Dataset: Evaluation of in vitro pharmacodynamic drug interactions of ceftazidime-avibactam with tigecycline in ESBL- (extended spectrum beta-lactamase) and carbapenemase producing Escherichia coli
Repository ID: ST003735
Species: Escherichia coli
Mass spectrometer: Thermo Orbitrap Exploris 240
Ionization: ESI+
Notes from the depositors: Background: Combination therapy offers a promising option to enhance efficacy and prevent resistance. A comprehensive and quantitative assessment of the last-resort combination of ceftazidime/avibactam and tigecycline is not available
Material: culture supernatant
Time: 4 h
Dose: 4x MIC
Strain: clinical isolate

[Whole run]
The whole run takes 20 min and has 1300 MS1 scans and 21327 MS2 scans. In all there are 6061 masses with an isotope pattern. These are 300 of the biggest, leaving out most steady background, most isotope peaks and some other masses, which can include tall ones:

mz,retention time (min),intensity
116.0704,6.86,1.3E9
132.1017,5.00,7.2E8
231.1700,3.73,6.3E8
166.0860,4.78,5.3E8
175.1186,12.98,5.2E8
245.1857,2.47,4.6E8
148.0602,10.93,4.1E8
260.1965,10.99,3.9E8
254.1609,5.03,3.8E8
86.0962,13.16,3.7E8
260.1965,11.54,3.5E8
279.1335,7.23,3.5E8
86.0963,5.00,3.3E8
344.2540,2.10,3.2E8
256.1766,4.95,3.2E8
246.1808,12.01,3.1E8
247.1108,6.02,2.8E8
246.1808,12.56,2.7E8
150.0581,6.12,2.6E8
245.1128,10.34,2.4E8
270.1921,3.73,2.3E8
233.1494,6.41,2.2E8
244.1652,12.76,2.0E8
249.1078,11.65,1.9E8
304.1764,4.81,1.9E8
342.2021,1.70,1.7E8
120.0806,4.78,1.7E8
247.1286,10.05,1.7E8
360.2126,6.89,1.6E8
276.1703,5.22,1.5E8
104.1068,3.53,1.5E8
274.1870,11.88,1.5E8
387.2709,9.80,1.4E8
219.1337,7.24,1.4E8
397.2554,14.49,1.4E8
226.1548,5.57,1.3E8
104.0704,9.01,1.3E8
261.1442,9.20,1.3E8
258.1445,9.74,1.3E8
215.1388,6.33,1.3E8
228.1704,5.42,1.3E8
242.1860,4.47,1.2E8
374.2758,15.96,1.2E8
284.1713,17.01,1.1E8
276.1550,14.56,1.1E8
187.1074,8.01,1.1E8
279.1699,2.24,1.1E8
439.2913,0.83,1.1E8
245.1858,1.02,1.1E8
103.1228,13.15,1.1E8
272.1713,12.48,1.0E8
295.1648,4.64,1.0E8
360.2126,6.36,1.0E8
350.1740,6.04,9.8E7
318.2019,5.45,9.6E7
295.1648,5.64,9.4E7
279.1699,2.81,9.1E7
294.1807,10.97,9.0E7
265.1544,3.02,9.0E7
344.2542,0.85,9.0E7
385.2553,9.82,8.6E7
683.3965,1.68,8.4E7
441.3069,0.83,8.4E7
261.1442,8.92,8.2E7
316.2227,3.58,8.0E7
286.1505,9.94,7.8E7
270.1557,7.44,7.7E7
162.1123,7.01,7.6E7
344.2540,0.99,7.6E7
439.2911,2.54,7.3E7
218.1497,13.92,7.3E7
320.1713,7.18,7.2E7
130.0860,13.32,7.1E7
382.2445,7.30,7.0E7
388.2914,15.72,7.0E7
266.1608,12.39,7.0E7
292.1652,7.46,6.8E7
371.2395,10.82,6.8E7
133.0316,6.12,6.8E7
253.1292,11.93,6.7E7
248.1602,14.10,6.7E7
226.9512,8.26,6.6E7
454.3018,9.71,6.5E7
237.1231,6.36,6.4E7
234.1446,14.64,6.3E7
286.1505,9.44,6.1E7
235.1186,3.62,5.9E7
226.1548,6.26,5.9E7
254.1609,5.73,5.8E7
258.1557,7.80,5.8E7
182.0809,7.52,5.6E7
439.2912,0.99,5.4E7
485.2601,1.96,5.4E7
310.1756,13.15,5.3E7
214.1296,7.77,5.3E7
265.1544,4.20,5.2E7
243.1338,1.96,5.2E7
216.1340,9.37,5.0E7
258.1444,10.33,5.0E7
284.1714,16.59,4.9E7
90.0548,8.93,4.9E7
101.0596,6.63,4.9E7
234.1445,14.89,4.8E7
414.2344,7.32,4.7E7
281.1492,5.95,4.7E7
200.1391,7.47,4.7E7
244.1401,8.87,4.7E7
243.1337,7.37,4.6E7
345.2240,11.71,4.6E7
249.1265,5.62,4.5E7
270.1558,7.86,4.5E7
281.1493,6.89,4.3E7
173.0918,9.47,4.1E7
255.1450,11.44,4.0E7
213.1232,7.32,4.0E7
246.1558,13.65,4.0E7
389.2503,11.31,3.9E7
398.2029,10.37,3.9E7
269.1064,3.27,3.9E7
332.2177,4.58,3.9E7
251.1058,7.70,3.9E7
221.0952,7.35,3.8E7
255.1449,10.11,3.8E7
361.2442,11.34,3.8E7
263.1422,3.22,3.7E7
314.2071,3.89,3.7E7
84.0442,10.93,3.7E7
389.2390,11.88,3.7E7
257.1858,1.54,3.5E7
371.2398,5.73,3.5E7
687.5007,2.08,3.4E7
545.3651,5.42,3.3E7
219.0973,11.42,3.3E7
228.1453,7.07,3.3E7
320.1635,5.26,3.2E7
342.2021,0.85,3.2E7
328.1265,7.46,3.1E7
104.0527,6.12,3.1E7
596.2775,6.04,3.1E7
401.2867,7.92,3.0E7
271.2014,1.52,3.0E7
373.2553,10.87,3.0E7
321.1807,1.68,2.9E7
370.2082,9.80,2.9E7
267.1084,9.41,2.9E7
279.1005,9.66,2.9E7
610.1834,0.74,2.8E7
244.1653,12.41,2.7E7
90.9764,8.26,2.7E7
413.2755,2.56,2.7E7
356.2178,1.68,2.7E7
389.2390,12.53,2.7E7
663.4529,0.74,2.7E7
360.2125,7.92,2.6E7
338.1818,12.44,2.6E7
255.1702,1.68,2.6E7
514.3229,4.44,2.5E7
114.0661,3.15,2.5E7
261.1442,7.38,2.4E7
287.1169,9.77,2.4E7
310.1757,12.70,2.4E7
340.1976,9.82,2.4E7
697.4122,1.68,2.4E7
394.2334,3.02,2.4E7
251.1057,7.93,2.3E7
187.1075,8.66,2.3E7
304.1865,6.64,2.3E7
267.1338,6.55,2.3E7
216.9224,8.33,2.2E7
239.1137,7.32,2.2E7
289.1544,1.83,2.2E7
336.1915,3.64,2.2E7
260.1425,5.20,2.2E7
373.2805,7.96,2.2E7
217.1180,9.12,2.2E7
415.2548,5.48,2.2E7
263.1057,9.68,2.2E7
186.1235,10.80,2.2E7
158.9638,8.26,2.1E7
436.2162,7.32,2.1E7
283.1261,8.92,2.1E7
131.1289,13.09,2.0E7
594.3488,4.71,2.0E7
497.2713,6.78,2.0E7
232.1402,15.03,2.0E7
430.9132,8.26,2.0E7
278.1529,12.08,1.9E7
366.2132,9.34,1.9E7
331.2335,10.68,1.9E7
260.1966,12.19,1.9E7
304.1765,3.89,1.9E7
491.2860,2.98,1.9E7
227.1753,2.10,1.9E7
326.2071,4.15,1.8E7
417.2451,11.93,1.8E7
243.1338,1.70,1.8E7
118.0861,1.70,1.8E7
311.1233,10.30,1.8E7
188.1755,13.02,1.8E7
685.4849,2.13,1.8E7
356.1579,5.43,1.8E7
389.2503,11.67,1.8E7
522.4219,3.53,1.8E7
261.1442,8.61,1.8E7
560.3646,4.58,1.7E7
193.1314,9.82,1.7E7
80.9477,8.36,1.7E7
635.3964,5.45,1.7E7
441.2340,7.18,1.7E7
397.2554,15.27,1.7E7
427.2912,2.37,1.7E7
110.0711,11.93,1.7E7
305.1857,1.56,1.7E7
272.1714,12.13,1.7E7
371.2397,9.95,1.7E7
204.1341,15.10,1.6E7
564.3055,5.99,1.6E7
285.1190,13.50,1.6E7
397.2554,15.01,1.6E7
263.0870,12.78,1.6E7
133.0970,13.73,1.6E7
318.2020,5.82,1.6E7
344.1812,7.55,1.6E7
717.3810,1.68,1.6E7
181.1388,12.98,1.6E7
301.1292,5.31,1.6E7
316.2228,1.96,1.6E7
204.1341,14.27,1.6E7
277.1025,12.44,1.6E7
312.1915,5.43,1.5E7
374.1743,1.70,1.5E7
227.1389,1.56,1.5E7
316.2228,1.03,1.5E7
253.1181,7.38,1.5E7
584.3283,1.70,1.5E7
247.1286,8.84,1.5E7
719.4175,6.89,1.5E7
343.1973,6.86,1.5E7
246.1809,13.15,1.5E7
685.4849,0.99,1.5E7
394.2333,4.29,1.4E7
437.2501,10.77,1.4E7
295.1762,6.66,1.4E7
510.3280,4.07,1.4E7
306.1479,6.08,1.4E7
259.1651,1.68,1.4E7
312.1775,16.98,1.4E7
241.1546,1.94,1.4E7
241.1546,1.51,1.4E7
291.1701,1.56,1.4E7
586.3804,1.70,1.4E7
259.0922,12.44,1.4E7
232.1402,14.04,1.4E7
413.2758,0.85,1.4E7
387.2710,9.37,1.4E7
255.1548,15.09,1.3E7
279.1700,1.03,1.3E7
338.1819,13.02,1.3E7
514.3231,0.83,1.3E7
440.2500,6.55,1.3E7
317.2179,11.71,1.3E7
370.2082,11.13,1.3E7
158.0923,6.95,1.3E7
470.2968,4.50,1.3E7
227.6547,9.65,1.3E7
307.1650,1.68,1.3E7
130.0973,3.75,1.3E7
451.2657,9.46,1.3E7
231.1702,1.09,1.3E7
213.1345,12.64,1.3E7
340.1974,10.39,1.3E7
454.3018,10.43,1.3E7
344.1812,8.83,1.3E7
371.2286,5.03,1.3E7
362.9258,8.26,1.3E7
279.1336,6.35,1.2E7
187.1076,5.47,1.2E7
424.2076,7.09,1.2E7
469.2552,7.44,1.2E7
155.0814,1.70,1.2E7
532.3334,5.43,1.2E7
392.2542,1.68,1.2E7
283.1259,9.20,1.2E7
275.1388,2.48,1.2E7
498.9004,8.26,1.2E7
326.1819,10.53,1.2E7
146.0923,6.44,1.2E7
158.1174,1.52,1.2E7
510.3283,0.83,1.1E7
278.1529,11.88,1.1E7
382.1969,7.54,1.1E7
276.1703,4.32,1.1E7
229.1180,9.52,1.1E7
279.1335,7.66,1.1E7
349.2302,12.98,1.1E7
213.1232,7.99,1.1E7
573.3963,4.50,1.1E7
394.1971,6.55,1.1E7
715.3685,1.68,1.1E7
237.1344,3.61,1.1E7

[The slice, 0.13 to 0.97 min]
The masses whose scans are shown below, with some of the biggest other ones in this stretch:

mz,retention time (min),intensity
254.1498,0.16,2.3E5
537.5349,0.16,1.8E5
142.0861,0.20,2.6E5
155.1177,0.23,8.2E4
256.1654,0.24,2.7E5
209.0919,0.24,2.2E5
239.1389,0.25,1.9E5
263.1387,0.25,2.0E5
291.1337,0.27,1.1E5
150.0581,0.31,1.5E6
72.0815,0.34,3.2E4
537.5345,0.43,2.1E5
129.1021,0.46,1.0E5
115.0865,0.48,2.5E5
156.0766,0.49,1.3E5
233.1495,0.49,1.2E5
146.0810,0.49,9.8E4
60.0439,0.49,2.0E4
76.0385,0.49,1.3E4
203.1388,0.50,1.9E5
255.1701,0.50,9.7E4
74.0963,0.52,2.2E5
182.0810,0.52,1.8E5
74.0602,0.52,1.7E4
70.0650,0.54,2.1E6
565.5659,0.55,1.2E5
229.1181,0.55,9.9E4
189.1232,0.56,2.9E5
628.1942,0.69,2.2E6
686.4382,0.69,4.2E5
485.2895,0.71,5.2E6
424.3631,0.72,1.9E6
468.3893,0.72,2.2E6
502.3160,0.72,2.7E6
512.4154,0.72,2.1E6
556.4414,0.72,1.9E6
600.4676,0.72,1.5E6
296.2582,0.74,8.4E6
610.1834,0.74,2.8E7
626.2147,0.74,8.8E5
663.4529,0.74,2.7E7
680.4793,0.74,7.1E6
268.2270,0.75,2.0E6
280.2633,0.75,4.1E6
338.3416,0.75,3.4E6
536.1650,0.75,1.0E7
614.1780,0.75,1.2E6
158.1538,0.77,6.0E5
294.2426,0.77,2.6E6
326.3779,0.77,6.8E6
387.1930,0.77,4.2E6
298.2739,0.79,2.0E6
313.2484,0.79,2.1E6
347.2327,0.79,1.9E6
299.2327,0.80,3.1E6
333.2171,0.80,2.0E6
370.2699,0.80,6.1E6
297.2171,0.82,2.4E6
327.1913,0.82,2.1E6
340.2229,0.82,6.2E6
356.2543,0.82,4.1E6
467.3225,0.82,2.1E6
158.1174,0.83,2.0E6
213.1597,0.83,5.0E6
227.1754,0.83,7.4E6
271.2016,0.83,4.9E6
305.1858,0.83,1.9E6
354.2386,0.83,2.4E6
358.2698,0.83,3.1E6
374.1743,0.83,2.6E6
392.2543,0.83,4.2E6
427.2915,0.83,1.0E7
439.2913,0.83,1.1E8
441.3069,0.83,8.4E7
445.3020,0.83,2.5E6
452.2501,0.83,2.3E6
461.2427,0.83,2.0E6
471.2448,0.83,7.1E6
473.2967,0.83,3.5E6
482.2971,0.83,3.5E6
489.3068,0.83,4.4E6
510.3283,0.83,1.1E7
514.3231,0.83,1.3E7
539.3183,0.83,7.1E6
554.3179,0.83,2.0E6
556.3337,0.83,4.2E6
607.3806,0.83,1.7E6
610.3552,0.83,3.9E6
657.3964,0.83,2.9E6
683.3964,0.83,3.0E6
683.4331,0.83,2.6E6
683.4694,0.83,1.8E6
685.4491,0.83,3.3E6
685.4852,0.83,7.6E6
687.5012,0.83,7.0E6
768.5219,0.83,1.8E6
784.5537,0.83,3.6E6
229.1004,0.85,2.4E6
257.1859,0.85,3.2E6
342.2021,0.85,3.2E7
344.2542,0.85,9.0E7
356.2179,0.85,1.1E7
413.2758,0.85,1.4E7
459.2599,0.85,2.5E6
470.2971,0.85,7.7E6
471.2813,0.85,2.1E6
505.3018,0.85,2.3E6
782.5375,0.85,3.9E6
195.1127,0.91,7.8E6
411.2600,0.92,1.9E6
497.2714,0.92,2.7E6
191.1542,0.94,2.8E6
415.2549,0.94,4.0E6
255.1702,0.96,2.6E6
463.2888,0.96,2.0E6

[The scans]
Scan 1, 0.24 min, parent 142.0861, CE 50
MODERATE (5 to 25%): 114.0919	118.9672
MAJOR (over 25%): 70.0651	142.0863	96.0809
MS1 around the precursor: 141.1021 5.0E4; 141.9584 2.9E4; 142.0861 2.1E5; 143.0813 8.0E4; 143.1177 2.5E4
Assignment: The ion is C7H12NO2+. (p = 1.00).
Assigned peaks: 142.0863 C7H12NO2+ precursor | 114.0919 C6H12NO+ (CO lost) | 96.0809 C6H10N+ (CH2O2 lost) | 70.0651 C4H8N+ (C3H4O2 lost)
Candidates for C7H11NO2 [M+H]+, with the chance of each: CC1OC(=O)C2CCCN12: 14% | none of these: 86%

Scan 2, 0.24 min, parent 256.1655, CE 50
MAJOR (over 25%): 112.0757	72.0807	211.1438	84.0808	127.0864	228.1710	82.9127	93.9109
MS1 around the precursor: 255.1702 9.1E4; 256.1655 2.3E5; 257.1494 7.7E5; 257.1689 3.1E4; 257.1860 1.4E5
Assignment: The ion is C12H22N3O3+. (p = 0.92).
Assigned peaks: 228.1710 C11H22N3O2+ (CO lost) | 211.1438 C11H19N2O2+ (CH3NO lost) | 127.0864 C6H11N2O+ (C6H11NO2 lost) | 112.0757 C6H10NO+ (C6H12N2O2 lost) | 84.0808 C5H10N+ (C7H12N2O3 lost) | 72.0807 C4H10N+ (C8H12N2O3 lost)

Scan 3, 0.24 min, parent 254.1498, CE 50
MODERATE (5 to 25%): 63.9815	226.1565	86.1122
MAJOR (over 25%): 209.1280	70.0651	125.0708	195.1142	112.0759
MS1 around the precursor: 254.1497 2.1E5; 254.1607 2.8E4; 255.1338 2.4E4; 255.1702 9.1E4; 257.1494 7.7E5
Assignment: The ion is C12H20N3O3+. (p = 0.92). Class: Carboxylic acids and derivatives.
Assigned peaks: 209.1280 C11H17N2O2+ (CH3NO lost) | 125.0708 C6H9N2O+ (C6H11NO2 lost) | 112.0759 C6H10NO+ (C6H10N2O2 lost) | 70.0651 C4H8N+ (C8H12N2O3 lost)

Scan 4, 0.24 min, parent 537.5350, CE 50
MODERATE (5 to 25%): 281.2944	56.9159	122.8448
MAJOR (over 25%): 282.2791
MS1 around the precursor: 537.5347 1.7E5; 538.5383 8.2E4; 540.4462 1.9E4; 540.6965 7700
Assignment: The ion is C34H69N2O2+. (p = 0.99). Class: Fatty Acyls.
Assigned peaks: 282.2791 C18H36NO+ | 281.2944 C18H37N2+

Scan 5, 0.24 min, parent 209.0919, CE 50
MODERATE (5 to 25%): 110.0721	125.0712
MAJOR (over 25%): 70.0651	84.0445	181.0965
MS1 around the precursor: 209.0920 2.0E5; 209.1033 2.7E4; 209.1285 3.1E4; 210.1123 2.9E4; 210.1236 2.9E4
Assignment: The ion is C10H13N2O3+. (p = 1.00).
Assigned peaks: 181.0965 C9H13N2O2+ (CO lost) | 125.0712 C6H9N2O+ (C4H4O2 lost) | 84.0445 C4H6NO+ (C6H7NO2 lost) | 70.0651 C4H8N+ (C6H5NO3 lost)
Candidates, with the chance of each: 1,7-diazatricyclo[7.3.0.03,7]dodecane-2,6,8-trione, O=C1C2CCC(=O)N2C(=O)C2CCCN12 as [M+H]+: 21% | Cyclo(Pro-Glu), O=C(O)CCC1NC(=O)C2CCCN2C1=O as [M+H-H2O]+: 10% | PyroGlu-Pro, O=C1CCC(C(=O)N2CCCC2C(=O)O)N1 as [M+H-H2O]+: 6% | none of these: 63%

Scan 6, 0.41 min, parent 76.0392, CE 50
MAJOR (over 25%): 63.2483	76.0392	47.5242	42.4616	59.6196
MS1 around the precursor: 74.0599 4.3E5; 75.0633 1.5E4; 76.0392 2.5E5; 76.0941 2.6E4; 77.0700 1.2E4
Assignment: Best ion formula, uncertain: C2H6NO2+. A better scan would help confirm this. Some main peaks are unassigned, so the spectrum may be mixed.

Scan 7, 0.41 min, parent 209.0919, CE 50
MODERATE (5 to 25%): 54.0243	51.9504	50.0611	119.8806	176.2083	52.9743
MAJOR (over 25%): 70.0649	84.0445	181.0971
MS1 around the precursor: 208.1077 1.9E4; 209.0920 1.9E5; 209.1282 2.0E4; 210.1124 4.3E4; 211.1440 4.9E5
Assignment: The ion is C10H13N2O3+. A better scan would help confirm this. (p = 0.97).
Assigned peaks: 181.0971 C9H13N2O2+ (CO lost) | 84.0445 C4H6NO+ (C6H7NO2 lost) | 70.0649 C4H8N+ (C6H5NO3 lost)
Candidates for C10H14N2O4 [M+H-H2O]+, with the chance of each: PyroGlu-Pro, O=C1CCC(C(=O)N2CCCC2C(=O)O)N1: 14% | none of these: 86%

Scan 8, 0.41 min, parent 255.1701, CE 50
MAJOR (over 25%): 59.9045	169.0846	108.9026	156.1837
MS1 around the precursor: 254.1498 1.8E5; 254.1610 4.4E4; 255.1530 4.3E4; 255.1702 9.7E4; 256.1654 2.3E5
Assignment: Best ion formula, uncertain: C13H23N2O3+. A better scan would help confirm this. Some main peaks are unassigned, so the spectrum may be mixed.

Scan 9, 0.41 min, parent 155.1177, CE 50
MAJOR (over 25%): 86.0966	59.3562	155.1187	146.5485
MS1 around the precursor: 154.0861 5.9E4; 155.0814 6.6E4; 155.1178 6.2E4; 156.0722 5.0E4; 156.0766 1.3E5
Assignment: The ion is C8H15N2O+. A better scan would help confirm this. The spectrum may be mixed.

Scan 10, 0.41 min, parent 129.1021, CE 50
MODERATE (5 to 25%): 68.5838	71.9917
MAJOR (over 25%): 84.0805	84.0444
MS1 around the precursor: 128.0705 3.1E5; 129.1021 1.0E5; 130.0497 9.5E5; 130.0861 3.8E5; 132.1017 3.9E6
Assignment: Ion C6H13N2O+, likely [M+H]+ of C6H12N2O; structure open. (p = 0.84). Class: Carboxylic acids and derivatives.
Assigned peaks: 84.0805 C5H10N+ (CH3NO lost) | 84.0444 C4H6NO+ (C2H7N lost)
Candidates for C6H12N2O [M+H]+, with the chance of each: NC1CCCCNC1=O: 18% | none of these: 82%

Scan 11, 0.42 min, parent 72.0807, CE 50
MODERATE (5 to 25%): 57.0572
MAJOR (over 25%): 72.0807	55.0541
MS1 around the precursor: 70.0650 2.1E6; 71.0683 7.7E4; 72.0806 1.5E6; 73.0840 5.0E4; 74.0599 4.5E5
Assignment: The ion is C4H10N+. (p = 1.00).
Assigned peaks: 72.0807 C4H10N+ precursor | 55.0541 C4H7+ (NH3 lost)

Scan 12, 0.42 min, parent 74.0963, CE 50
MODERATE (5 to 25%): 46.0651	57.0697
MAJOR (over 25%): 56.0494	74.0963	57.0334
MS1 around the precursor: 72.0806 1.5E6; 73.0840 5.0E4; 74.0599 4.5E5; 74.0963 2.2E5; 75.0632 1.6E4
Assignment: Best ion formula, uncertain: C4H12N+. The spectrum may be mixed.

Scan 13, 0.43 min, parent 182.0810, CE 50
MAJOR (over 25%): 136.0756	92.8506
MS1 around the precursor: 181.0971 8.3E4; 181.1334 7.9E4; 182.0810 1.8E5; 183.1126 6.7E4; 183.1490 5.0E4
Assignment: Ion C9H12NO3+, likely [M+H]+ of C9H11NO3; structure open. A better scan would help confirm this. (p = 0.78).
Assigned peaks: 136.0756 C8H10NO+ (CH2O2 lost)
Candidates for C9H11NO3 [M+H]+, with the chance of each: Adrenalone, CNCC(=O)c1ccc(O)c(O)c1: 31% | none of these: 69%

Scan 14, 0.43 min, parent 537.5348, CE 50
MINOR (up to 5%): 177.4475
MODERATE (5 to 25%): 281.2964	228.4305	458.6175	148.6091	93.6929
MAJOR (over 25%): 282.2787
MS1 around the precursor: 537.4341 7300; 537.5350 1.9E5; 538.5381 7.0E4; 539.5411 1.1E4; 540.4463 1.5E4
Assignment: Ion C34H69N2O2+, likely [M+H]+ of C34H68N2O2; structure open. (p = 0.99).
Assigned peaks: 282.2787 C18H36NO+
Candidates for C34H68N2O2 [M+H]+, with the chance of each: N-[2-(hexadecanoylamino)ethyl]hexadecanamide, CCCCCCCCCCCCCCCC(=O)NCCNC(=O)CCCCCCCCCCCCCCC: 28% | 2-hexyl-N-[2-(2-hexyldecanoylamino)ethyl]decanamide, CCCCCCCCC(CCCCCC)C(=O)NCCNC(=O)C(CCCCCC)CCCCCCCC: 5% | none of these: 67%

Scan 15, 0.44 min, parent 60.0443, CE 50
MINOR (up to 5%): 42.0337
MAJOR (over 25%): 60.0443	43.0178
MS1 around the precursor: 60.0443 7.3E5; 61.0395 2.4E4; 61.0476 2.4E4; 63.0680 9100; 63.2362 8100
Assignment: The ion is C2H6NO+. (p = 1.00). Class: Carboximidic acids and derivatives.
Assigned peaks: 60.0443 C2H6NO+ precursor | 43.0178 C2H3O+ (NH3 lost) | 42.0337 C2H4N+ (H2O lost)

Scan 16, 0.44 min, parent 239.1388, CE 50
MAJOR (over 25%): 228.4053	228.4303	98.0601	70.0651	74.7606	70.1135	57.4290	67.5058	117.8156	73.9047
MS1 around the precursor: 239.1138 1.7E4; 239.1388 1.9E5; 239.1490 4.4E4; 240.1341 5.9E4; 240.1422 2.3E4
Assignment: The ion is C12H19N2O3+. Some main peaks are unassigned, so the spectrum may be mixed.

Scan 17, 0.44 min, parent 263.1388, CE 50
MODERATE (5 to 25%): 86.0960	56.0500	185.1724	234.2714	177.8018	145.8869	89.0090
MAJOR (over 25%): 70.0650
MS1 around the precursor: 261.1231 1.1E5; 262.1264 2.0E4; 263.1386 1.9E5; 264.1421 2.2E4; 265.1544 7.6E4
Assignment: Best ion formula, uncertain: C14H19N2O3+. (p = 0.80).
Assigned peaks: 86.0960 C5H12N+ (C9H7NO3 lost) | 70.0650 C4H8N+ (C10H11NO3 lost) | 56.0500 C3H6N+

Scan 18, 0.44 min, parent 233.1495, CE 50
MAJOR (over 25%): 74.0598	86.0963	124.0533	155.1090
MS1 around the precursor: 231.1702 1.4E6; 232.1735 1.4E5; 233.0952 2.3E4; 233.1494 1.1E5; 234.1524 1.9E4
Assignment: Ion C10H21N2O4+, likely [M+H]+ of C10H20N2O4; structure open. (p = 0.72).
Assigned peaks: 86.0963 C5H12N+ (C5H9NO4 lost) | 74.0598 C3H8NO+ (C7H13NO3 lost)

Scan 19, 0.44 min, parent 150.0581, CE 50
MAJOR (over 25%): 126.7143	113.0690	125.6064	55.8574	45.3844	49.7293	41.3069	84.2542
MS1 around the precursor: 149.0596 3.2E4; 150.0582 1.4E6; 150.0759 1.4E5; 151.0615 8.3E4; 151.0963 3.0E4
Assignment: The ion is C5H12NO2S+. A better scan would help confirm this. Some main peaks are unassigned, so the spectrum may be mixed.

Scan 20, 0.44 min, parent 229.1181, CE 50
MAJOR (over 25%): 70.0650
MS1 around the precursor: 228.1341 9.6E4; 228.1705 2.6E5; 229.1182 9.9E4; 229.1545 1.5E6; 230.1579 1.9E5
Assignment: Ion C10H17N2O4+, likely [M+H]+ of C10H16N2O4; structure open. (p = 0.82) Class: Carboxylic acids and derivatives. The spectrum may be mixed.
Assigned peaks: 70.0650 C4H8N+ (C6H9NO4 lost)

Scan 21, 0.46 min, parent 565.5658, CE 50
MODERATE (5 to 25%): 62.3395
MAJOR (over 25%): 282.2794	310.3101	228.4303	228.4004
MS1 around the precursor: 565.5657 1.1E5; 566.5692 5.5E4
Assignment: Ion C36H73N2O2+, likely [M+H]+ of C36H72N2O2; structure open. (p = 0.77).
Assigned peaks: 310.3101 C20H40NO+ | 282.2794 C18H36NO+
Candidates for C36H72N2O2 [M+H]+, with the chance of each: N-[2-(hexadecanoylamino)ethyl]octadecanamide, CCCCCCCCCCCCCCCCCC(=O)NCCNC(=O)CCCCCCCCCCCCCCC: 13% | CCCCCCCCCCCCCCCC(=O)NCCN(CC)C(=O)CCCCCCCCCCCCCCC (in silico): 6% | none of these: 81%

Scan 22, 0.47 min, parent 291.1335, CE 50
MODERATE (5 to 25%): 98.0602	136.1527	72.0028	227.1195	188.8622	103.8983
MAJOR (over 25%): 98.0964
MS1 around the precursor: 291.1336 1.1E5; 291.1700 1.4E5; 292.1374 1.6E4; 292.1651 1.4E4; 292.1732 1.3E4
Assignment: Best ion formula, uncertain: C15H19N2O4+. (p = 0.73) The spectrum may be mixed.
Assigned peaks: 98.0964 C6H12N+ (C9H7NO4 lost) | 98.0602 C5H8NO+ (C10H11NO3 lost)

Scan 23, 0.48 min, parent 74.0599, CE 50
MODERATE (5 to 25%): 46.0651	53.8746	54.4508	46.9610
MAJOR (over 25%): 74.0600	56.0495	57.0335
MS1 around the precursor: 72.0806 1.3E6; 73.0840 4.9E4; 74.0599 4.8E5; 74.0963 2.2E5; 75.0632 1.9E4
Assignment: Ion C3H8NO+, likely [M+H]+ of C3H7NO; structure open. (p = 0.89).
Assigned peaks: 74.0600 C3H8NO+ precursor | 57.0335 C3H5O+ (NH3 lost) | 56.0495 C3H6N+ (H2O lost) | 46.0651 C2H8N+ (CO lost)
Candidates for C3H7NO [M+H]+, with the chance of each: Aminoacetone, CC(=O)CN: 39% | Propanamide, CCC(N)=O: 9% | 2-aminoprop-2-en-1-ol, C=C(N)CO: 3% | none of these: 49%

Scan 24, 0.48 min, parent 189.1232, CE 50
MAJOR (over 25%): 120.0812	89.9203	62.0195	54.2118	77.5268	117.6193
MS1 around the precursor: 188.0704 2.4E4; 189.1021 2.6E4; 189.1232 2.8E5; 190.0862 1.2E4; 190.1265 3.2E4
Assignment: Best ion formula, uncertain: C8H17N2O3+. Some main peaks are unassigned, so the spectrum may be mixed.

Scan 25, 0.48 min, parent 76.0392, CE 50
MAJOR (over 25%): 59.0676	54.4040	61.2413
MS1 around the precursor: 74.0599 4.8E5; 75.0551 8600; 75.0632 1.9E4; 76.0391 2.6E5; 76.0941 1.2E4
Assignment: Best ion formula, uncertain: C2H6NO2+. A better scan would help confirm this. Some main peaks are unassigned, so the spectrum may be mixed.

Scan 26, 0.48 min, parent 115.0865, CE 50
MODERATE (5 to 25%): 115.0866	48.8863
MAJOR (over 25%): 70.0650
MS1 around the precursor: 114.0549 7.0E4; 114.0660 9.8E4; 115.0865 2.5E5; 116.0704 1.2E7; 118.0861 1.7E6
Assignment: The ion is C5H11N2O+. (p = 0.98). Class: Carboxylic acids and derivatives. A better scan would help confirm this.
Assigned peaks: 115.0866 C5H11N2O+ precursor | 70.0650 C4H8N+ (CH3NO lost)

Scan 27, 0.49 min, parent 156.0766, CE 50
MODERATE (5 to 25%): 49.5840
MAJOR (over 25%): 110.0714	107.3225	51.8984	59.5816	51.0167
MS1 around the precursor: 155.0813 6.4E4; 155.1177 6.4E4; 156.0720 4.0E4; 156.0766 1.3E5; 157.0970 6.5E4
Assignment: Ion C6H10N3O2+, likely [M+H]+ of C6H9N3O2; structure open. Some main peaks are unassigned, so the spectrum may be mixed.

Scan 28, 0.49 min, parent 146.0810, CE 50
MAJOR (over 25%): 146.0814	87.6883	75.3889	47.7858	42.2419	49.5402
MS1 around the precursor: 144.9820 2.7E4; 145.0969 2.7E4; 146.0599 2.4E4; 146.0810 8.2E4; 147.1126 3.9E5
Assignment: The ion is C6H12NO3+. A better scan would help confirm this. Some main peaks are unassigned, so the spectrum may be mixed.

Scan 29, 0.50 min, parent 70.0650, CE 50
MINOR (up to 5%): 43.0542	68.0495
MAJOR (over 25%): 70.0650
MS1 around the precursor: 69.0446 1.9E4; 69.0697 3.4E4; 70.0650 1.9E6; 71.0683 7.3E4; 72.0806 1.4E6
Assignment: The ion is C4H8N+. Possibly formed in the source. (p = 0.99).
Assigned peaks: 70.0650 C4H8N+ precursor | 43.0542 C3H7+ (HCN lost)

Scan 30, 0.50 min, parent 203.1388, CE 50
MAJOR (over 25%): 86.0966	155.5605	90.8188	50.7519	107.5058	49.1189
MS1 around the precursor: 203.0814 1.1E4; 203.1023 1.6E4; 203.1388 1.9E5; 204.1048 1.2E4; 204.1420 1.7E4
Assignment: The ion is C9H19N2O3+. A better scan would help confirm this. Some main peaks are unassigned, so the spectrum may be mixed.

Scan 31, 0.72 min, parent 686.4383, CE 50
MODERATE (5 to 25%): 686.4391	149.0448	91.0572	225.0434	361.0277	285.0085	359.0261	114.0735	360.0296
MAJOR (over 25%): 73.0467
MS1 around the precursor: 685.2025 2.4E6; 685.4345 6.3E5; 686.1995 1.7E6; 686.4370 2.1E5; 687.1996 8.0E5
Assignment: Likely siloxane background ion. (p = 0.95) The spectrum may be mixed.

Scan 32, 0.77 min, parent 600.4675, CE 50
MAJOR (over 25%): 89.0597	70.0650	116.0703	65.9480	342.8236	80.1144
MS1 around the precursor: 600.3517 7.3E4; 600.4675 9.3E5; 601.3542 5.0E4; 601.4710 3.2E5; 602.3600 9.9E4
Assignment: The ion is C30H66NO10+. (p = 0.98). Class: Organooxygen compounds. A better scan would help confirm this.
Assigned peaks: 89.0597 C4H9O2+

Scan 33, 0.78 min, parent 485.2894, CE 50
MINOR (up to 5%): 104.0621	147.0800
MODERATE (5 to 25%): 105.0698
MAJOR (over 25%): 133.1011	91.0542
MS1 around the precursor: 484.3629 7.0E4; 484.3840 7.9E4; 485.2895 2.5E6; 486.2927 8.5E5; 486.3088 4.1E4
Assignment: Likely CCCc1ccc(C2OC(C(O)CO)C3OC(c4ccc(CCC)cc4)OC(CCC)C3O2)cc1 (C29H40O6, [M+H]+). (p = 0.87). Class: Benzene and substituted derivatives.
Assigned peaks: 133.1011 C10H13+ | 105.0698 C8H9+ | 91.0542 C7H7+ benzyl/tropylium
Candidates for C29H40O6 [M+H]+, with the chance of each: CCCc1ccc(C2OC(C(O)CO)C3OC(c4ccc(CCC)cc4)OC(CCC)C3O2)cc1: 87% | none of these: 13%

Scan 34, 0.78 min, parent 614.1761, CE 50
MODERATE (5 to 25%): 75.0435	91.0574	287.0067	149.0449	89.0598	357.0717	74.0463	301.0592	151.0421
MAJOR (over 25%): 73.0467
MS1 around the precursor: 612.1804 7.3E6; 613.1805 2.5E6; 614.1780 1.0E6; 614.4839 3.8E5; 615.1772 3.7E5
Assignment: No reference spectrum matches. No confident formula. Fragments with one fitting formula: 89.0598 C4H9O2+, 75.0435 C3H7O2+.

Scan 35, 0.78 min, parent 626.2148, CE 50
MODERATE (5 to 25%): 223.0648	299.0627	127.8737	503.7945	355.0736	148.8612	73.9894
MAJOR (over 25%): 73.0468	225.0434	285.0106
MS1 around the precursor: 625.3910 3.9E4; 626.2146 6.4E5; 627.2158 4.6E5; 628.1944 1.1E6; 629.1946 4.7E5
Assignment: Likely siloxane background ion. A better scan would help confirm this. (p = 0.93)

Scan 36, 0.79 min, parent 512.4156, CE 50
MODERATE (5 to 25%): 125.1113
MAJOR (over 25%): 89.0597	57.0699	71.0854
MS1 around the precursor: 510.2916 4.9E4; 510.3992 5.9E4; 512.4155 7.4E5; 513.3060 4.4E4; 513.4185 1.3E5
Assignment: [M+NH4]+ of C26H54O8; a weak lead is Dodecylheptaglycol, CCCCCCCCCCCCOCCOCCOCCOCCOCCOCCOCCO or something close to it. (p = 0.51).
Assigned peaks: 89.0597 C4H9O2+ | 71.0854 C5H11+ | 57.0699 C4H9+
Candidates for C26H54O8 [M+NH4]+, with the chance of each: Dodecylheptaglycol, CCCCCCCCCCCCOCCOCCOCCOCCOCCOCCOCCO: 41% | CCCCCCCCOCCOCCOCCOCCOCCOCCOCCOCCCC: 5% | none of these: 54%

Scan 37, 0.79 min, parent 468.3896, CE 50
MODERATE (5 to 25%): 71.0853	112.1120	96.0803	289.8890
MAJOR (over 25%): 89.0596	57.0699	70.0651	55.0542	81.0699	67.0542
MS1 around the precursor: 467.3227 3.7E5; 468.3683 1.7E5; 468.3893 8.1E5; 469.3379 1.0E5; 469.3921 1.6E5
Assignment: The ion is C24H54NO7+. (p = 0.91). Class: Organooxygen compounds. A better scan would help confirm this.
Assigned peaks: 81.0699 C6H9+ | 71.0853 C5H11+ | 67.0542 C5H7+ | 57.0699 C4H9+ | 55.0542 C4H7+

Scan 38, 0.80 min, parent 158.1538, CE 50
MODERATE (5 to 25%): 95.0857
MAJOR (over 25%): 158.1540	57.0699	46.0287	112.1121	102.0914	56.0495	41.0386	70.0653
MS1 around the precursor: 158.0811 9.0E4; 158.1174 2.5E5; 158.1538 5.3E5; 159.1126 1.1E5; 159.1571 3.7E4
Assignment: Ion C9H20NO+, likely [M+H]+ of C9H19NO; structure open. (p = 0.93).
Assigned peaks: 158.1540 C9H20NO+ precursor | 112.1121 C7H14N+ (C2H6O lost) | 102.0914 C5H12NO+ (C4H8 lost) | 95.0857 C7H11+ | 70.0653 C4H8N+ (C5H12O lost) | 57.0699 C4H9+ (C5H11NO lost) | 56.0495 C3H6N+ (C6H14O lost) | 46.0287 CH4NO+ (C8H16 lost) | 41.0386 C3H5+ (C6H15NO lost)

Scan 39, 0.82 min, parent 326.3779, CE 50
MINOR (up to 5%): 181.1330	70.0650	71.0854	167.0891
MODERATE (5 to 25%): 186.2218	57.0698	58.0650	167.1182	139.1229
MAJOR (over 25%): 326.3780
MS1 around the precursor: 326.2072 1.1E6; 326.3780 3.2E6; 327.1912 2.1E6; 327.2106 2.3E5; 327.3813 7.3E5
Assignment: Best ion formula, uncertain: C22H48N+. (p = 0.87). Class: Organonitrogen compounds.
Assigned peaks: 326.3780 C22H48N+ precursor | 186.2218 C12H28N+ (C10H20 lost) | 71.0854 C5H11+ | 58.0650 C3H8N+ | 57.0698 C4H9+

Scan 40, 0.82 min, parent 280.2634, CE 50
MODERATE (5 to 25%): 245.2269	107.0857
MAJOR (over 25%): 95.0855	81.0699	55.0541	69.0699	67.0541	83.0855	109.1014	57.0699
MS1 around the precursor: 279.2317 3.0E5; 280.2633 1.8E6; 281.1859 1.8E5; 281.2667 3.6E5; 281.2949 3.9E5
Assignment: A weak lead: FA 18:2 amide, C18H33NO, [M+H]+. (p = 0.65).
Assigned peaks: 245.2269 C18H29+ (H2O + NH3 lost) | 109.1014 C8H13+ (C10H21NO lost) | 107.0857 C8H11+ (C10H23NO lost) | 95.0855 C7H11+ (C11H23NO lost) | 83.0855 C6H11+ (C12H23NO lost) | 81.0699 C6H9+ (C12H25NO lost) | 69.0699 C5H9+ | 67.0541 C5H7+ | 57.0699 C4H9+ | 55.0541 C4H7+

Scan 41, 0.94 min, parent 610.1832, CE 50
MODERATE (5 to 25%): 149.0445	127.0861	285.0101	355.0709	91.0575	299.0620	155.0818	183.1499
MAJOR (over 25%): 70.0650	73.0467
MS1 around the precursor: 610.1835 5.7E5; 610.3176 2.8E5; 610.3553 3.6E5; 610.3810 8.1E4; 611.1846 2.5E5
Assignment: Likely siloxane background ion. A better scan would help confirm this. (p = 0.93) The spectrum may be mixed.

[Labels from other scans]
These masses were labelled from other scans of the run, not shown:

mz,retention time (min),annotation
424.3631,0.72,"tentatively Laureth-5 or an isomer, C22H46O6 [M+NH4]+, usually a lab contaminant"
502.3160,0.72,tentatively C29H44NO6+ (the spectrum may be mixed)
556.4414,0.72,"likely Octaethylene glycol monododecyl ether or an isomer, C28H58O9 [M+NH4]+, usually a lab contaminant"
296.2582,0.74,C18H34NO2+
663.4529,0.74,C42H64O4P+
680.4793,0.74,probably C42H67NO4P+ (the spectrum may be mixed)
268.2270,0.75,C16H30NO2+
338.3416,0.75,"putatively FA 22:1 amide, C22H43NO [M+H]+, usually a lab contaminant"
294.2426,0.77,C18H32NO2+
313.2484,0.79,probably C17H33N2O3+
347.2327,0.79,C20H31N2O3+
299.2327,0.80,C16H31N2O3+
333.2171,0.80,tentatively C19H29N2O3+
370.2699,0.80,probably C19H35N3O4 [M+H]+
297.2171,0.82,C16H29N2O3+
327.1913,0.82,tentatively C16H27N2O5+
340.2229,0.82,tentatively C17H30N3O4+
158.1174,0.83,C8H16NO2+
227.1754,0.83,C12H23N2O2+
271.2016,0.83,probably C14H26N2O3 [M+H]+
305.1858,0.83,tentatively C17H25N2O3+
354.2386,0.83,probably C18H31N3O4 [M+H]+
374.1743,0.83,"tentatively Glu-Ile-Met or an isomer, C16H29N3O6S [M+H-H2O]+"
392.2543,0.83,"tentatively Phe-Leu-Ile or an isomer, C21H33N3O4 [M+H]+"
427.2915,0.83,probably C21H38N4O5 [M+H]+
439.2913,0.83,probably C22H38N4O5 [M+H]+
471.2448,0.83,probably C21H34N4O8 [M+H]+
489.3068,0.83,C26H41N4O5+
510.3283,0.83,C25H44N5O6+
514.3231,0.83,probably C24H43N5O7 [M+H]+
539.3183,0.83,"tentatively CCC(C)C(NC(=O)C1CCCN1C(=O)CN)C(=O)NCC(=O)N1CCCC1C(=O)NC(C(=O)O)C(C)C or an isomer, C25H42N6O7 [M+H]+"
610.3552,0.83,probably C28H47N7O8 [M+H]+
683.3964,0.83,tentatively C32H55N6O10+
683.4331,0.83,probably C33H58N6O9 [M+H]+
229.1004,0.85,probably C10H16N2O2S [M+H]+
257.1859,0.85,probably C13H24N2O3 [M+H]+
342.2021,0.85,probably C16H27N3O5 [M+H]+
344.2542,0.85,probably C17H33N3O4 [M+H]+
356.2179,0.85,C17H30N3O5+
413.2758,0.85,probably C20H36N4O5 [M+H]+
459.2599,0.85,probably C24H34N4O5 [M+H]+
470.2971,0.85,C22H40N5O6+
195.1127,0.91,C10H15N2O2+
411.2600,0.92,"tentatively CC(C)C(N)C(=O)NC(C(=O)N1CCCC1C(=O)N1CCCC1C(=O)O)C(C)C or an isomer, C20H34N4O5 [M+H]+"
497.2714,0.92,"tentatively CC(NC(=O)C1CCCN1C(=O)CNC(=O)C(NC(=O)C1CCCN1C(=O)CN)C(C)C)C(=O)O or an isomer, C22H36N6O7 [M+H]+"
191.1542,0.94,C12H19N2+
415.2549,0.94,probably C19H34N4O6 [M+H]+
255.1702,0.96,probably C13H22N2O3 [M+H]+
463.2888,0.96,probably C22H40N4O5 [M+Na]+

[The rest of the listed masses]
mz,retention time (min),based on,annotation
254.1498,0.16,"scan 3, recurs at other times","C12H20N3O3+ (perhaps background, or a peak's tail)"
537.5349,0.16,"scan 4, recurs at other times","C34H69N2O2+ (perhaps background, or a peak's tail)"
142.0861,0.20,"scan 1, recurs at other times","C7H12NO2+ (perhaps background, or a peak's tail)"
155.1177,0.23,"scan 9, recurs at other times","probably C8H15N2O+ (the spectrum may be mixed) (perhaps background, or a peak's tail)"
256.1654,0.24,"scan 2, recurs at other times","C12H22N3O3+ (perhaps background, or a peak's tail)"
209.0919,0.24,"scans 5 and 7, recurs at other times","C10H13N2O3+ (perhaps background, or a peak's tail)"
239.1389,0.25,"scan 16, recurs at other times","probably C12H19N2O3+ (the spectrum may be mixed) (perhaps background, or a peak's tail)"
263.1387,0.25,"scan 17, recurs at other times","tentatively C14H19N2O3+ (perhaps background, or a peak's tail)"
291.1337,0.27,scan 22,tentatively C15H19N2O4+ (the spectrum may be mixed)
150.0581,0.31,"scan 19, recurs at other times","probably C5H12NO2S+ (the spectrum may be mixed) (perhaps background, or a peak's tail)"
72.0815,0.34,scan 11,C4H10N+
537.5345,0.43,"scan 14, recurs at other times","probably C34H68N2O2 [M+H]+ (perhaps background, or a peak's tail)"
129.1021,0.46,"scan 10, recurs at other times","probably C6H12N2O [M+H]+ (perhaps background, or a peak's tail)"
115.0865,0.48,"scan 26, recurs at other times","probably C5H11N2O+ (perhaps background, or a peak's tail)"
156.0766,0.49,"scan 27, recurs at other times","probably C6H9N3O2 [M+H]+ (the spectrum may be mixed) (perhaps background, or a peak's tail)"
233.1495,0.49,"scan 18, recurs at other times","probably C10H20N2O4 [M+H]+ (perhaps background, or a peak's tail)"
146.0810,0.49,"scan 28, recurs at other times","probably C6H12NO3+ (the spectrum may be mixed) (perhaps background, or a peak's tail)"
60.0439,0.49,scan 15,C2H6NO+
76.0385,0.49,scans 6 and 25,tentatively C2H6NO2+ (the spectrum may be mixed)
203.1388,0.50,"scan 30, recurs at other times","probably C9H19N2O3+ (the spectrum may be mixed) (perhaps background, or a peak's tail)"
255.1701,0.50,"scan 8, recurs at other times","tentatively C13H23N2O3+ (the spectrum may be mixed) (perhaps background, or a peak's tail)"
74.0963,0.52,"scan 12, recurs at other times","tentatively C4H12N+ (the spectrum may be mixed) (perhaps background, or a peak's tail)"
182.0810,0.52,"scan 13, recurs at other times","probably C9H11NO3 [M+H]+ (perhaps background, or a peak's tail)"
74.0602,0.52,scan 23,probably C3H7NO [M+H]+
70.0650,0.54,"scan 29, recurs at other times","C4H8N+ (perhaps background, or a peak's tail)"
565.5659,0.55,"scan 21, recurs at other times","probably C36H72N2O2 [M+H]+ (perhaps background, or a peak's tail)"
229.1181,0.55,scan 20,probably C10H16N2O4 [M+H]+ (the spectrum may be mixed)
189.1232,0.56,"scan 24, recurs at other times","tentatively C8H17N2O3+ (the spectrum may be mixed) (perhaps background, or a peak's tail)"
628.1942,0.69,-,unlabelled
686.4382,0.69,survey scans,probably an isotope peak of 685.4347
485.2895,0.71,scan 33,"likely CCCc1ccc(C2OC(C(O)CO)C3OC(c4ccc(CCC)cc4)OC(CCC)C3O2)cc1, C29H40O6 [M+H]+"
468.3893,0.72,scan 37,"probably C24H54NO7+, in a PEG-type series, so probably a contaminant"
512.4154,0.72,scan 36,"tentatively Dodecylheptaglycol or an isomer, C26H54O8 [M+NH4]+, usually a lab contaminant"
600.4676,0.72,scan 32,"probably C30H66NO10+, in a PEG-type series, so probably a contaminant"
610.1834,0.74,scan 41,probably a siloxane background ion
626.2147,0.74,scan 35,probably a siloxane background ion
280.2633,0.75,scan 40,"tentatively FA 18:2 amide, C18H33NO [M+H]+"
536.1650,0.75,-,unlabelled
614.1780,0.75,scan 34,unlabelled
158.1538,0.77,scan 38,probably C9H19NO [M+H]+
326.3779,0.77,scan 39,tentatively C22H48N+
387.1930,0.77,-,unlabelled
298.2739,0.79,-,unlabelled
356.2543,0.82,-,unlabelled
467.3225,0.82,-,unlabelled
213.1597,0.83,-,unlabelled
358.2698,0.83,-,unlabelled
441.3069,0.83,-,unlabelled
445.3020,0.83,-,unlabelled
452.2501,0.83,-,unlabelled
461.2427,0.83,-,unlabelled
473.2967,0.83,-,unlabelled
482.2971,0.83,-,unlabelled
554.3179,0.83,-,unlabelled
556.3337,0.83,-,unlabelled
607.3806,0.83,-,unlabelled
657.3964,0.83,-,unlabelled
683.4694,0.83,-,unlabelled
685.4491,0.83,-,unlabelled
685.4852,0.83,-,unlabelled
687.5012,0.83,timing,probably [2M+H]+ of the molecule that gives 344.2542 (C17H33N3O4)
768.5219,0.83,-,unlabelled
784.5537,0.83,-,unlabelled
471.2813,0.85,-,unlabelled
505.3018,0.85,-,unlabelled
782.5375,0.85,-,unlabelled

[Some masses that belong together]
- At 0.85 min, 2 masses probably come from one molecule, C17H33N3O4: 344.2542 [M+H]+ and 687.5012 [2M+H]+.